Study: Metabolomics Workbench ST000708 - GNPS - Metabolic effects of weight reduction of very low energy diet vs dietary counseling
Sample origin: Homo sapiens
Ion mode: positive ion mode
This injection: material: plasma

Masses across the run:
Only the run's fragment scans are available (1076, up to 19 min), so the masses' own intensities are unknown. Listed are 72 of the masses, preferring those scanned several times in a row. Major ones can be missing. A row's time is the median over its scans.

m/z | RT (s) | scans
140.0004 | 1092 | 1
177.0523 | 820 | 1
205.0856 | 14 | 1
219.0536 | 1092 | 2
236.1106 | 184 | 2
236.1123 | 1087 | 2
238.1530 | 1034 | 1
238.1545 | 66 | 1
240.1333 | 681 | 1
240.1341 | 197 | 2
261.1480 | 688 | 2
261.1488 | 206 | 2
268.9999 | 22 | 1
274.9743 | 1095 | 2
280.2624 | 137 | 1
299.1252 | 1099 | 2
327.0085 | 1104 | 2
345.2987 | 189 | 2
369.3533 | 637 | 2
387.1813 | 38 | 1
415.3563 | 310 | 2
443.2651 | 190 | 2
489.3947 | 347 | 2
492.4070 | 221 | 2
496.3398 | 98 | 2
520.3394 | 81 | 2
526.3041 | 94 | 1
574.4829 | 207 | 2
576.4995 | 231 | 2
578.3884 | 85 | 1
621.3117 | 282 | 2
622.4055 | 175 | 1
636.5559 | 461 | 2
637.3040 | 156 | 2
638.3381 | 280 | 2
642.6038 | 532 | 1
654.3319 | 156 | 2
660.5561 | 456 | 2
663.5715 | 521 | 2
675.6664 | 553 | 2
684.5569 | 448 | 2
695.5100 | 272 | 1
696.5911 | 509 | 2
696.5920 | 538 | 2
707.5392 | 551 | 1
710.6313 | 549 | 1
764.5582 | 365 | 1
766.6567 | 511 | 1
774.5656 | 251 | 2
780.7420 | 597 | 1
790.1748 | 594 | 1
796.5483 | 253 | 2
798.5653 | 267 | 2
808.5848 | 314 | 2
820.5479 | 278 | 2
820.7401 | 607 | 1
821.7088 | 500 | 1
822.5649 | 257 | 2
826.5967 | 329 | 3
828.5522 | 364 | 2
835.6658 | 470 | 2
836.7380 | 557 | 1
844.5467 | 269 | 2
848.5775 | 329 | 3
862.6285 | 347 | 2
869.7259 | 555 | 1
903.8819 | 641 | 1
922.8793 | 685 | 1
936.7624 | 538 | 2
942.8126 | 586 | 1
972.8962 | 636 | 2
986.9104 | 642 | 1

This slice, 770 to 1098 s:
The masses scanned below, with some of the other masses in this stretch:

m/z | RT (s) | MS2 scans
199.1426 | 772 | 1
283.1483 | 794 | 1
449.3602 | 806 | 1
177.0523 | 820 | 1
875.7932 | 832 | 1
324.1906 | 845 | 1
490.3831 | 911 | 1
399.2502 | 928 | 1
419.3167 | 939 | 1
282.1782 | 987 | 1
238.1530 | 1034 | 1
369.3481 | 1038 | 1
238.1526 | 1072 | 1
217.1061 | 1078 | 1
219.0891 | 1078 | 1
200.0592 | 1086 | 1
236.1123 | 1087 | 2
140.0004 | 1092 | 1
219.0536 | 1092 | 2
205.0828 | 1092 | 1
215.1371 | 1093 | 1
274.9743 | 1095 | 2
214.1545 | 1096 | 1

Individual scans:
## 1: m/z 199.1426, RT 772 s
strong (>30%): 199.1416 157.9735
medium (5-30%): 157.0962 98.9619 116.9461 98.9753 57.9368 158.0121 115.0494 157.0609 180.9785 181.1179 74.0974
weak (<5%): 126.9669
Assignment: By mass alone: 115.0494 C4H7N2O2+, 74.0974 C4H12N+.

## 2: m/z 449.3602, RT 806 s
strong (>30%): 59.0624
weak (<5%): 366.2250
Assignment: Best ion formula, uncertain: C26H50NaO4+. This ion alone may not settle the call.

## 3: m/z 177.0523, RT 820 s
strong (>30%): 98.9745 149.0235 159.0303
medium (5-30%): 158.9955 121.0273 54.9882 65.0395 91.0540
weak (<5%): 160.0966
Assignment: By mass alone: 91.0540 C7H7+, 65.0395 C5H5+.

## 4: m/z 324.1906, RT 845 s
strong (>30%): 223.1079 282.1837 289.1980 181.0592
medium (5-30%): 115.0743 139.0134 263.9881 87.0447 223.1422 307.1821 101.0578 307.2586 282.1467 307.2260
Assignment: By mass alone: 87.0447 C4H7O2+.

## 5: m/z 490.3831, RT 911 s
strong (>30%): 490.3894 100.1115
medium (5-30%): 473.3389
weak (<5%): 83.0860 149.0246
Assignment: By mass alone: 100.1115 C6H14N+, 83.0860 C6H11+.

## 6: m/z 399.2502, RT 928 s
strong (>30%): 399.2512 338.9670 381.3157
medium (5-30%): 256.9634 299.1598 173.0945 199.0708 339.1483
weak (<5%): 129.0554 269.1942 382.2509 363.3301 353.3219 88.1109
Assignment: Best ion formula, uncertain: C18H40O7P+. This scan alone may not settle the call.

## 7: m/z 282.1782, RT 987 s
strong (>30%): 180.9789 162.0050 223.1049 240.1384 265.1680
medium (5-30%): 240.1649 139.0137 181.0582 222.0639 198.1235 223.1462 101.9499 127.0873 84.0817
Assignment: Losses from the precursor: C2H2O to 240.1649, C3H9N to 223.1049. By mass alone: 127.0873 C6H11N2O+, 84.0817 C5H10N+.

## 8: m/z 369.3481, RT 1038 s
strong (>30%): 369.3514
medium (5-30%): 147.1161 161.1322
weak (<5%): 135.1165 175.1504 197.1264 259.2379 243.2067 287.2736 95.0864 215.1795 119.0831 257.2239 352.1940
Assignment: By mass alone: 161.1322 C12H17+, 147.1161 C11H15+, 135.1165 C10H15+, 95.0864 C7H11+. Ranked ion formulas (unconfirmed): C22H45N2O2+, score 0.34.

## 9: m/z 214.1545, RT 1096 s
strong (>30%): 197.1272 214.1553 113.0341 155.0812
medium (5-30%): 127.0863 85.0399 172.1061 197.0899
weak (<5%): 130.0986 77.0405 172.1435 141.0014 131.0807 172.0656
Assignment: Best ion formula, uncertain: C10H20N3O2+.
Fragment ions: 85.0399 = C3H5N2O+; 113.0341 = C4H5N2O2+; 127.0863 = C6H11N2O+ loss of C4H9NO; 155.0812 = C7H11N2O2+ loss of C3H9N; 172.1061 = C7H14N3O2+ loss of C3H6; 197.1272 = C10H17N2O2+ loss of NH3; 214.1553 = precursor

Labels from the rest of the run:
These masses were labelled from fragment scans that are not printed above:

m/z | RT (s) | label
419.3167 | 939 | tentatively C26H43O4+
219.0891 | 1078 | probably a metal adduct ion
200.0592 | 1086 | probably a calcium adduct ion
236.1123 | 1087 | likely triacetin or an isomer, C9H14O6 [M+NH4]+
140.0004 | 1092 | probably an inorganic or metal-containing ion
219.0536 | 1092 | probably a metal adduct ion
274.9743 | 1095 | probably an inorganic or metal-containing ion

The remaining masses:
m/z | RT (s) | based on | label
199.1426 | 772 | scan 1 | no label
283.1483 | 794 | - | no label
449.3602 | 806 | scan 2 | tentatively C26H50NaO4+
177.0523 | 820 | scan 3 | no label
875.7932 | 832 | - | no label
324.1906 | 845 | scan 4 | no label
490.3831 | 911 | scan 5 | no label
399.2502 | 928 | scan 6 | tentatively C18H40O7P+
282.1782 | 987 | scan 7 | no label
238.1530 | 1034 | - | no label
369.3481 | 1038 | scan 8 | no label
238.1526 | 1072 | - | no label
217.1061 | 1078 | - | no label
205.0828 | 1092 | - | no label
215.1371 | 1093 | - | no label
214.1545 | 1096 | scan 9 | tentatively C10H20N3O2+